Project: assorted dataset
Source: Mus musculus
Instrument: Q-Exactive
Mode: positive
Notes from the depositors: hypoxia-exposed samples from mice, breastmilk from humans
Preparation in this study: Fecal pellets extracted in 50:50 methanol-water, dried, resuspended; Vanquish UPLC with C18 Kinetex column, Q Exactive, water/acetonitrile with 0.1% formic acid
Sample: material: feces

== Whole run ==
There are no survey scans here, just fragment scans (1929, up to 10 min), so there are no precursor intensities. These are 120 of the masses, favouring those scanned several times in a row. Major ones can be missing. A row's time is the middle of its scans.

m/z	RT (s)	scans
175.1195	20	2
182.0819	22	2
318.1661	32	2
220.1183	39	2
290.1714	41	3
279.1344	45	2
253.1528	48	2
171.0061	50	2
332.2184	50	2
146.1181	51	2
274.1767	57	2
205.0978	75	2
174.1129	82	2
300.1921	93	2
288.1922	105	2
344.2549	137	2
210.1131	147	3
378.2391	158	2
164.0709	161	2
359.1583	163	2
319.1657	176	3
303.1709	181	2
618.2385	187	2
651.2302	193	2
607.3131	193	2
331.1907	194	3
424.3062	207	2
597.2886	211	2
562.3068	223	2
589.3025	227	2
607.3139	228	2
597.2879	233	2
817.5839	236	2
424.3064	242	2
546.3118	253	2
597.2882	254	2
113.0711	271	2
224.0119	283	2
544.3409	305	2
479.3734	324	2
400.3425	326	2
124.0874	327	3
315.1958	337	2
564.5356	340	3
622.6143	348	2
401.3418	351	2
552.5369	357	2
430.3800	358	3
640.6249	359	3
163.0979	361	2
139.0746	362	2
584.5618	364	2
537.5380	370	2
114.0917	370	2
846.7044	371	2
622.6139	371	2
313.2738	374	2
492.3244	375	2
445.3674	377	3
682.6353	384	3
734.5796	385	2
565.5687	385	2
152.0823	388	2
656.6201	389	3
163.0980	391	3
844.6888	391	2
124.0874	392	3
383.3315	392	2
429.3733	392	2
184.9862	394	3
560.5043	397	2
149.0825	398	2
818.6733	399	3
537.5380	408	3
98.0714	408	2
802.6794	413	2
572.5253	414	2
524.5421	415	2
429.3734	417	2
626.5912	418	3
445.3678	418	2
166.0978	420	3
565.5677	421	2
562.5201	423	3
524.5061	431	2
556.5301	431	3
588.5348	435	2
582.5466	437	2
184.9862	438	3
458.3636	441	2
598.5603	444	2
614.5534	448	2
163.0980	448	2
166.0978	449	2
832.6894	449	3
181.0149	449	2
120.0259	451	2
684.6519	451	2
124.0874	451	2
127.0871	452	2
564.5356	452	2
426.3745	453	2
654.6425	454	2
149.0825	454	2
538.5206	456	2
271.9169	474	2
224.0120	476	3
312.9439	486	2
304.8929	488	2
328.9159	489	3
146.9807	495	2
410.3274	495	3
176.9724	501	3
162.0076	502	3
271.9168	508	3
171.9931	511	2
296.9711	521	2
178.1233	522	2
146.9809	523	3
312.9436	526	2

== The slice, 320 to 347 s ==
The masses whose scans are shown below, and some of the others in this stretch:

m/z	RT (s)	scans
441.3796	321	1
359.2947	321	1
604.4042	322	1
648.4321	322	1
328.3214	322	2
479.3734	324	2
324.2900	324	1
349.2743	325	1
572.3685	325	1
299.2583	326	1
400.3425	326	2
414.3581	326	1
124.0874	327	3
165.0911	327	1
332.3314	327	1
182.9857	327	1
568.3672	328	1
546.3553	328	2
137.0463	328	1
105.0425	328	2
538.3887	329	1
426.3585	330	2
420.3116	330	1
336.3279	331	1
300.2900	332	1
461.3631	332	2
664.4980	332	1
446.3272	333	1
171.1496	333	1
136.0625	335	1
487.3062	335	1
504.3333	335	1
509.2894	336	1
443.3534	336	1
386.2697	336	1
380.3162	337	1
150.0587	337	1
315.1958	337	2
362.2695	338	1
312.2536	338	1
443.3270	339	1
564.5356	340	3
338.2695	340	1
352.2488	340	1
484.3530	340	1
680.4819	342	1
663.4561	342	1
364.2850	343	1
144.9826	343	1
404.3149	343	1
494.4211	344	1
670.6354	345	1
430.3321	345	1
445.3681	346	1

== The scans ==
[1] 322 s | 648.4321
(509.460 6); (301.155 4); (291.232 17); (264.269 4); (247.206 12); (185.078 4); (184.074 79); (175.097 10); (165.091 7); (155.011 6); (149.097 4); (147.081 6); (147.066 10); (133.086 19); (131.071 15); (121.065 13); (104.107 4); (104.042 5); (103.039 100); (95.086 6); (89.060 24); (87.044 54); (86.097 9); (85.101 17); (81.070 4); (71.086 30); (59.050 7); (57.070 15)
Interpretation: By mass alone: 147.066 C6H11O4+, 133.086 C6H13O3+, 131.071 C6H11O3+, 121.065 C8H9O+, 103.039 C4H7O3+, 95.086 C7H11+, 89.060 C4H9O2+, 87.044 C4H7O2+, 86.097 C5H12N+, 85.101 C6H13+, 71.086 C5H11+, 59.050 C3H7O+, 57.070 C4H9+.

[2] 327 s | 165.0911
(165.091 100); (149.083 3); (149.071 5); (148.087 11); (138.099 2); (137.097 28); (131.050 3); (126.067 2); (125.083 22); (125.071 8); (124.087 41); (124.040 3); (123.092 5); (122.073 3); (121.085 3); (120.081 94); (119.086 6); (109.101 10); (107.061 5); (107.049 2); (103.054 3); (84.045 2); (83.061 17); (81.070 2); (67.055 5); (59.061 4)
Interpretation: Mass differences fit CO to 137.097. By mass alone: 148.087 C8H10N3+, 137.097 C9H13O+, 125.071 C6H9N2O+, 124.087 C6H10N3+, 123.092 C7H11N2+, 120.081 C8H10N+, 119.086 C9H11+, 109.101 C8H13+, 107.061 C6H7N2+, 67.055 C5H7+.

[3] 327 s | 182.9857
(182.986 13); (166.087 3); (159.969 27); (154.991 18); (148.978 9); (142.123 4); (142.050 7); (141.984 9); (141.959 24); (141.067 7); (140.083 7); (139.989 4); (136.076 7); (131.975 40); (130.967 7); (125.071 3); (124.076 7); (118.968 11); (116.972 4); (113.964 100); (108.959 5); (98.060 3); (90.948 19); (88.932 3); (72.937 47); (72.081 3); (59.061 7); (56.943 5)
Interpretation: Likely inorganic or metal-containing ion. Estimated probability 0.80.

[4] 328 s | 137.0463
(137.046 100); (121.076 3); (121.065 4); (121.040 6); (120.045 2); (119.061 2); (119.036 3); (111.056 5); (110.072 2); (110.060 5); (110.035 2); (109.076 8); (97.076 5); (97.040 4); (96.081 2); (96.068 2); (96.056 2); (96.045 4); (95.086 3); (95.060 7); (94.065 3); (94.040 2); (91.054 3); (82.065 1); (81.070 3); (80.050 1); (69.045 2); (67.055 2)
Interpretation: Tentative composition C5H5N4O+.

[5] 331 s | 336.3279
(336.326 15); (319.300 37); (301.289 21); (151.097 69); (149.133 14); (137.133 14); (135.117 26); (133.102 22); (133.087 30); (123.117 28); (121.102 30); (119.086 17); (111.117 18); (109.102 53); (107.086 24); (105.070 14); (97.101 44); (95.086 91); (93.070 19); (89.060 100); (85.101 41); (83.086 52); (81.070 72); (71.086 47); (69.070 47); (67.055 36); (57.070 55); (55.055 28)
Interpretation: Tentative composition C22H42NO+. A better scan would help confirm this. Estimated probability 0.71.
Peak formulas, by exact mass:
- 55.055 C4H7+
- 57.070 C4H9+
- 67.055 C5H7+
- 69.070 C5H9+
- 71.086 C5H11+
- 81.070 C6H9+
- 83.086 C6H11+
- 85.101 C6H13+
- 93.070 C7H9+
- 95.086 C7H11+
- 97.101 C7H13+
- 105.070 C8H9+
- 107.086 C8H11+
- 109.102 C8H13+
- 111.117 C8H15+
- 119.086 C9H11+
- 121.102 C9H13+
- 123.117 C9H15+
- 133.102 C10H13+
- 135.117 C10H15+
- 137.133 C10H17+
- 149.133 C11H17+
- 301.289 C22H37+ (loss of H2O + NH3)
- 319.300 C22H39O+ (loss of NH3)
- 336.326 C22H42NO+ precursor

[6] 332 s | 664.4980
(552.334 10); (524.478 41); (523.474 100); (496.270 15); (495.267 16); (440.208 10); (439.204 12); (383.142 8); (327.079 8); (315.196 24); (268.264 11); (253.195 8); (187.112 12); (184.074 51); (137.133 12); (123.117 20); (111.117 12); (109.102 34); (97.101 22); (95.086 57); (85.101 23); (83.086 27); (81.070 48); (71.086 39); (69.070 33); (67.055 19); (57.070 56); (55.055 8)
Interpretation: Candidate ion formulas, none certain: C35H70NO10+ 0.17. By mass alone: 137.133 C10H17+, 123.117 C9H15+, 111.117 C8H15+, 109.102 C8H13+, 97.101 C7H13+, 95.086 C7H11+, 85.101 C6H13+, 83.086 C6H11+, 81.070 C6H9+, 71.086 C5H11+, 69.070 C5H9+, 67.055 C5H7+, 57.070 C4H9+, 55.055 C4H7+.

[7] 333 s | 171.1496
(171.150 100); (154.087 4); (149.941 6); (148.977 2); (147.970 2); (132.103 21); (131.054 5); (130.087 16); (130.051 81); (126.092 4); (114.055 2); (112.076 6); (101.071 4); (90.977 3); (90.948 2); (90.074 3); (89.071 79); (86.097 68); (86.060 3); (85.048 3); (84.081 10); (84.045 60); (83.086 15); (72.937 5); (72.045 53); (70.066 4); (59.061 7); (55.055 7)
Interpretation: Likely formula C9H18N2O ([M+H]+, ion C9H19N2O+). Estimated probability 0.86.
Peak formulas, by exact mass:
- 55.055 C4H7+
- 59.061 C2H7N2+
- 70.066 C4H8N+
- 72.045 C3H6NO+ (loss of C6H13N)
- 83.086 C6H11+ (loss of C3H8N2O)
- 84.045 C4H6NO+ (loss of C5H13N)
- 84.081 C5H10N+ (loss of C4H9NO)
- 86.060 C4H8NO+ (loss of C5H11N)
- 86.097 C5H12N+ (loss of C4H7NO)
- 89.071 C3H9N2O+ (loss of C6H10)
- 101.071 C4H9N2O+ (loss of C5H10)
- 112.076 C6H10NO+ (loss of C3H9N)
- 126.092 C7H12NO+ (loss of C2H7N)
- 171.150 C9H19N2O+ precursor
Possible structures for C9H18N2O [M+H]+ (probability):
- 3-Cyclohexyl-1,1-dimethylurea, CN(C)C(=O)NC1CCCCC1 (43%)
- other (57%)

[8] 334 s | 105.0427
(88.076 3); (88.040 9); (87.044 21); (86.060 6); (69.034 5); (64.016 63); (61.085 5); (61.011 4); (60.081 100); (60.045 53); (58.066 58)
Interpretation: Tentative composition C4H6N2Na+. This ion alone may not settle the call.

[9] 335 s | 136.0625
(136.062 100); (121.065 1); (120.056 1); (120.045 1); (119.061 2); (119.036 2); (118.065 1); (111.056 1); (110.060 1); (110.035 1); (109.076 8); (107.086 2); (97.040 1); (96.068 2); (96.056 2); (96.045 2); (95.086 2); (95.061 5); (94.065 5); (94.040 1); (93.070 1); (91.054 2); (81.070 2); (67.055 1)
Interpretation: Ion formula C5H6N5+; adduct and structure open.

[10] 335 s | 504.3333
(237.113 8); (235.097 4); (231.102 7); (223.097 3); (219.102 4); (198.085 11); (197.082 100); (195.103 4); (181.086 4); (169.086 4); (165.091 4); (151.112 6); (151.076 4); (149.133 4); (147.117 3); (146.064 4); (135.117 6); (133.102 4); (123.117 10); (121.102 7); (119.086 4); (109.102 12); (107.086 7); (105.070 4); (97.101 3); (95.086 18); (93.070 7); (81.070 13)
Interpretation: Likely formula C29H42O6 ([M+NH4]+, ion C29H46NO6+). Estimated probability 0.89.
Peak formulas, by exact mass:
- 81.070 C6H9+
- 93.070 C7H9+
- 95.086 C7H11+
- 107.086 C8H11+
- 109.102 C8H13+
- 121.102 C9H13+
- 123.117 C9H15+
- 133.102 C10H13+
- 135.117 C10H15+
- 151.076 C9H11O2+
- 151.112 C10H15O+
- 195.103 C11H15O3+
- 197.082 C10H13O4+
- 231.102 C14H15O3+
- 235.097 C13H15O4+
- 237.113 C13H17O4+

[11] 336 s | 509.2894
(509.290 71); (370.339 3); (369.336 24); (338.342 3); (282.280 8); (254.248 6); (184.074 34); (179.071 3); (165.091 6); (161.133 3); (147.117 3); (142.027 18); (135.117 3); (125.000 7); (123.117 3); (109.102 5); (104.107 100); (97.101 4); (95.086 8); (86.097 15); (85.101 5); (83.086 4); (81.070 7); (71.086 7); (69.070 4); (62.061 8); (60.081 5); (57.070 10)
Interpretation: Elutes with scan 10, and the two masses fit one molecule, C29H42O6, as [M+NH4]+ there and [M+Na]+ here. From this scan alone: By mass alone: 109.102 C8H13+, 104.107 C5H14NO+, 95.086 C7H11+, 86.097 C5H12N+, 85.101 C6H13+, 81.070 C6H9+, 71.086 C5H11+, 62.061 C2H8NO+, 57.070 C4H9+.

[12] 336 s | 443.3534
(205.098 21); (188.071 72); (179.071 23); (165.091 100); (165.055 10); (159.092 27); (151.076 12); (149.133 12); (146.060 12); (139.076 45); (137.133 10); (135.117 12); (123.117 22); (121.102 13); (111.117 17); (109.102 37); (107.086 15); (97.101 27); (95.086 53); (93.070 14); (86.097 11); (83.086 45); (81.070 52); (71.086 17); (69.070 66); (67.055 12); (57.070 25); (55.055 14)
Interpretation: By mass alone: 159.092 C10H11N2+, 149.133 C11H17+, 139.076 C8H11O2+, 137.133 C10H17+, 135.117 C10H15+, 123.117 C9H15+, 121.102 C9H13+, 111.117 C8H15+, 109.102 C8H13+, 107.086 C8H11+, 97.101 C7H13+, 95.086 C7H11+, 93.070 C7H9+, 86.097 C5H12N+, 83.086 C6H11+, 81.070 C6H9+, 71.086 C5H11+, 69.070 C5H9+, 67.055 C5H7+, 57.070 C4H9+, 55.055 C4H7+.

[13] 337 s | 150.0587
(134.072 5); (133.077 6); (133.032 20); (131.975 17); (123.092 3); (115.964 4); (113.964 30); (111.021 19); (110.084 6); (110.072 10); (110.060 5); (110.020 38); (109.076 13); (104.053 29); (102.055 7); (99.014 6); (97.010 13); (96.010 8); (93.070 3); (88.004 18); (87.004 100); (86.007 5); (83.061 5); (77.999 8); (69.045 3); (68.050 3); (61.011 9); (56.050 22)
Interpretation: Ion formula C5H12NO2S+; adduct and structure open. Some main peaks are unassigned, so the spectrum may be mixed.

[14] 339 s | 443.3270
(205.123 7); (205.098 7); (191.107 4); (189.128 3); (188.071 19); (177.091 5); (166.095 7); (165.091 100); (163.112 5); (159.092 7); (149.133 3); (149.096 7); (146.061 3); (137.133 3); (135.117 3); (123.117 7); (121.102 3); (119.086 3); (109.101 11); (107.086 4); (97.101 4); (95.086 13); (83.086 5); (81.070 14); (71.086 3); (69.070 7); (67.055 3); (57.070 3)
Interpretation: Candidate ion formulas, none certain: C27H43N2O3+ 0.77. The first would be C27H42N2O3 as [M+H]+. Under C27H43N2O3+: peaks explained: 205.123 C13H17O2+, 205.098 C11H13N2O2+, 191.107 C12H15O2+, 188.071 C11H10NO2+, 177.091 C11H13O2+, 165.091 C10H13O2+, 163.112 C11H15O+, 159.092 C10H11N2+, 149.096 C10H13O+, 123.117 C9H15+, 109.101 C8H13+, 95.086 C7H11+, 83.086 C6H11+, 81.070 C6H9+, 69.070 C5H9+.

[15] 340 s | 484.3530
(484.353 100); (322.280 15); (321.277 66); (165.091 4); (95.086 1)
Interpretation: Candidate ion formulas, none certain: C25H52NNaO4P+ 0.09.

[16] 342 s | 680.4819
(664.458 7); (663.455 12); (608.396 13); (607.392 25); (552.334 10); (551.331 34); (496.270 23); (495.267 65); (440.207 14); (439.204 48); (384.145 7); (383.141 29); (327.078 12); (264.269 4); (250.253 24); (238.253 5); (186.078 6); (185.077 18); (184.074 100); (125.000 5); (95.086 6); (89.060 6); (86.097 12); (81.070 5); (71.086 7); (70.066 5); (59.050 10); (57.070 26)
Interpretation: Tentative composition C42H67NO4P+. Estimated probability 0.66.
Peak formulas, by exact mass:
- 57.070 C4H9+
- 59.050 C3H7O+
- 71.086 C5H11+
- 81.070 C6H9+
- 95.086 C7H11+
- 125.000 C2H6O4P+
- 184.074 C5H15NO4P+
- 238.253 C16H32N+
- 250.253 C17H32N+
- 327.078 C18H16O4P+
- 383.141 C22H24O4P+
- 439.204 C26H32O4P+
- 495.267 C30H40O4P+
- 551.331 C34H48O4P+
- 607.392 C38H56O4P+ (loss of C4H11N)
- 663.455 C42H64O4P+ (loss of NH3)

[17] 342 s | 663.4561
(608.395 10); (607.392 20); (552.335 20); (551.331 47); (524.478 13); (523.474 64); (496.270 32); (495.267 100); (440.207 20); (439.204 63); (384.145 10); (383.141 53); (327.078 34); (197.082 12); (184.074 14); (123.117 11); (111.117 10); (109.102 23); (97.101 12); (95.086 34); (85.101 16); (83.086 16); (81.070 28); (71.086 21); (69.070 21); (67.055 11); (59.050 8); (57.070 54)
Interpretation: Tentative composition C42H64O4P+. Estimated probability 0.83.
Peak formulas, by exact mass:
- 57.070 C4H9+
- 59.050 C3H7O+
- 67.055 C5H7+
- 69.070 C5H9+
- 71.086 C5H11+
- 81.070 C6H9+
- 83.086 C6H11+
- 85.101 C6H13+
- 95.086 C7H11+
- 97.101 C7H13+
- 109.102 C8H13+
- 111.117 C8H15+
- 123.117 C9H15+
- 327.078 C18H16O4P+
- 383.141 C22H24O4P+
- 439.204 C26H32O4P+
- 495.267 C30H40O4P+
- 551.331 C34H48O4P+
- 607.392 C38H56O4P+ (loss of C4H8)
Possible structures for C42H63O4P [M+H]+ (probability):
- Tris(2,4-di-tert-butylphenyl)phosphate, CC(C)(C)c1ccc(OP(=O)(Oc2ccc(C(C)(C)C)cc2C(C)(C)C)Oc2ccc(C(C)(C)C)cc2C(C)(C)C)c(C(C)(C)C)c1 (37%)
- other (63%)

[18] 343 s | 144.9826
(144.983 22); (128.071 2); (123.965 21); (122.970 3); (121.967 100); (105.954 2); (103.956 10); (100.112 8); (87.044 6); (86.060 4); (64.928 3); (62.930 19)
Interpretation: Likely inorganic or metal-containing ion. Estimated probability 0.80.

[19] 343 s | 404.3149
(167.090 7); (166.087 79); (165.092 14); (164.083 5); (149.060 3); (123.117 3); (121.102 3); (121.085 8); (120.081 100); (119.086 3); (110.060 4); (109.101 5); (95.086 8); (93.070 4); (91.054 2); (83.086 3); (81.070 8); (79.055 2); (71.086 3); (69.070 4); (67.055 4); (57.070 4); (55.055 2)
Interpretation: Likely Phe-C16:0, CCCCCCCCCCCCCCCC(=O)NC(Cc1ccccc1)C(=O)O or a close isomer (C25H41NO3, [M+H]+). Estimated probability 0.84. Likely class: Carboxylic acids and derivatives.
Peak formulas, by exact mass:
- 57.070 C4H9+
- 69.070 C5H9+
- 81.070 C6H9+
- 95.086 C7H11+
- 109.101 C8H13+
- 120.081 C8H10N+
- 165.092 C10H13O2+
- 166.087 C9H12NO2+

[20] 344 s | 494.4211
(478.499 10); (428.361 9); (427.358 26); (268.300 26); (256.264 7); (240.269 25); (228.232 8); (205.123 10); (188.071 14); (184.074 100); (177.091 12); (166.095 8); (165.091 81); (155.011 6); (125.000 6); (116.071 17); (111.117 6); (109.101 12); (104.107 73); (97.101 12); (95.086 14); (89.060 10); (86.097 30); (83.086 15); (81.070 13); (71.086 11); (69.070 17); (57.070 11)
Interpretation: By mass alone: 116.071 C5H10NO2+, 111.117 C8H15+, 109.101 C8H13+, 104.107 C5H14NO+, 97.101 C7H13+, 95.086 C7H11+, 89.060 C4H9O2+, 86.097 C5H12N+, 83.086 C6H11+, 81.070 C6H9+, 71.086 C5H11+, 69.070 C5H9+, 57.070 C4H9+.

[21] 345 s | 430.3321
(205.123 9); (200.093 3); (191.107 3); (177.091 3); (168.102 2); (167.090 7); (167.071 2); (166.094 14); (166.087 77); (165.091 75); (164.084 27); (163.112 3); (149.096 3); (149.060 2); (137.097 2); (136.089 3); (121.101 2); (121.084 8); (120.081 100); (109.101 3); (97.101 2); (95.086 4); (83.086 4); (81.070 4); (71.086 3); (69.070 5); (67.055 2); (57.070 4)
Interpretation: Tentatively the lipid FA 18:1 amide of phenylalanine (C27H43NO3, [M+H]+). Estimated probability 0.51.
Peak formulas, by exact mass:
- 57.070 C4H9+
- 69.070 C5H9+
- 81.070 C6H9+
- 83.086 C6H11+
- 95.086 C7H11+
- 120.081 C8H10N+
- 164.084 C10H12O2+•
- 165.091 C10H13O2+
- 166.087 C9H12NO2+
- 205.123 C13H17O2+

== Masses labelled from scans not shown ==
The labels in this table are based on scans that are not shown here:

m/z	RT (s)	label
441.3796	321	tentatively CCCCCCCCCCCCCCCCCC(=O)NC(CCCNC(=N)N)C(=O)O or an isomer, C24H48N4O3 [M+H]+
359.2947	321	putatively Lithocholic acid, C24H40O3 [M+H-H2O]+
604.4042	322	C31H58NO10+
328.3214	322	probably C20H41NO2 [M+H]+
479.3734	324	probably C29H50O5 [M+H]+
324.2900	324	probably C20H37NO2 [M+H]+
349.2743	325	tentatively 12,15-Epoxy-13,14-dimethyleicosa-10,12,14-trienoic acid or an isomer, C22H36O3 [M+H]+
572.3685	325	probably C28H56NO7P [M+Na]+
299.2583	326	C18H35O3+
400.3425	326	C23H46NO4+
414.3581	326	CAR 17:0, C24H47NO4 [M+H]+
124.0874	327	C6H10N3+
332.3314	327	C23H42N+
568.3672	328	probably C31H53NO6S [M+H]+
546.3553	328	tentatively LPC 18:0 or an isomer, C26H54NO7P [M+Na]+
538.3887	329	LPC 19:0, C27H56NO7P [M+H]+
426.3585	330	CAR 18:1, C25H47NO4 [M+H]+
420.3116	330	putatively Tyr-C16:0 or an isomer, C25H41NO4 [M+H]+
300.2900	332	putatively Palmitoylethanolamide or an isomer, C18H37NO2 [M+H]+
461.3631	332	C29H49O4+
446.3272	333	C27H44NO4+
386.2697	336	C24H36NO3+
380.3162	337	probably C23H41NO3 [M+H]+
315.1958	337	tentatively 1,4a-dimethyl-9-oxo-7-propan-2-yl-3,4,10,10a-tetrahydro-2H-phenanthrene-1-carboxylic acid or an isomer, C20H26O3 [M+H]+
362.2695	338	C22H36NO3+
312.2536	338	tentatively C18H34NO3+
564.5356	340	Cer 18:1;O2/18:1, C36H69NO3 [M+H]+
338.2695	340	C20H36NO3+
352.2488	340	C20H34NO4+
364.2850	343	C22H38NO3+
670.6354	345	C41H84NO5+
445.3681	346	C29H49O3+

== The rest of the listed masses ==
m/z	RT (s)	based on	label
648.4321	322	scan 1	unlabelled
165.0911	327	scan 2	unlabelled
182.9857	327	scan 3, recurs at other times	probably an inorganic or metal-containing ion (perhaps background, or a peak's tail)
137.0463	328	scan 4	tentatively C5H5N4O+
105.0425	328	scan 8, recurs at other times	tentatively C4H6N2Na+ (perhaps background, or a peak's tail)
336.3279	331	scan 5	tentatively C22H42NO+
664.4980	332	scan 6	unlabelled
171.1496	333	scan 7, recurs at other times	probably C9H18N2O [M+H]+ (perhaps background, or a peak's tail)
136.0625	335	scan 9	probably C5H6N5+
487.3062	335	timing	probably [M+H]+ of the molecule that gives 504.3333 (C29H42O6)
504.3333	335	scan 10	probably C29H42O6 [M+NH4]+
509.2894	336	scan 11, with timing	probably [M+Na]+ of the molecule that gives 504.3333 (C29H42O6)
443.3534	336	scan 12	unlabelled
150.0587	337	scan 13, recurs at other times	probably C5H12NO2S+ (the spectrum may be mixed) (perhaps background, or a peak's tail)
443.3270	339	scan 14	unlabelled
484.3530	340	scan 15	unlabelled
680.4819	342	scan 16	tentatively C42H67NO4P+
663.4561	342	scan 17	tentatively C42H64O4P+
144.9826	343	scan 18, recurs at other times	probably an inorganic or metal-containing ion (perhaps background, or a peak's tail)
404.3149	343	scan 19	likely Phe-C16:0 or an isomer, C25H41NO3 [M+H]+
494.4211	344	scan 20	unlabelled
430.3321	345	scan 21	tentatively FA 18:1 amide of phenylalanine, C27H43NO3 [M+H]+

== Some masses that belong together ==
- At 335 s, 3 masses probably come from one molecule, C29H42O6: 504.3333 [M+NH4]+, 487.3062 [M+H]+ and 509.2894 [M+Na]+.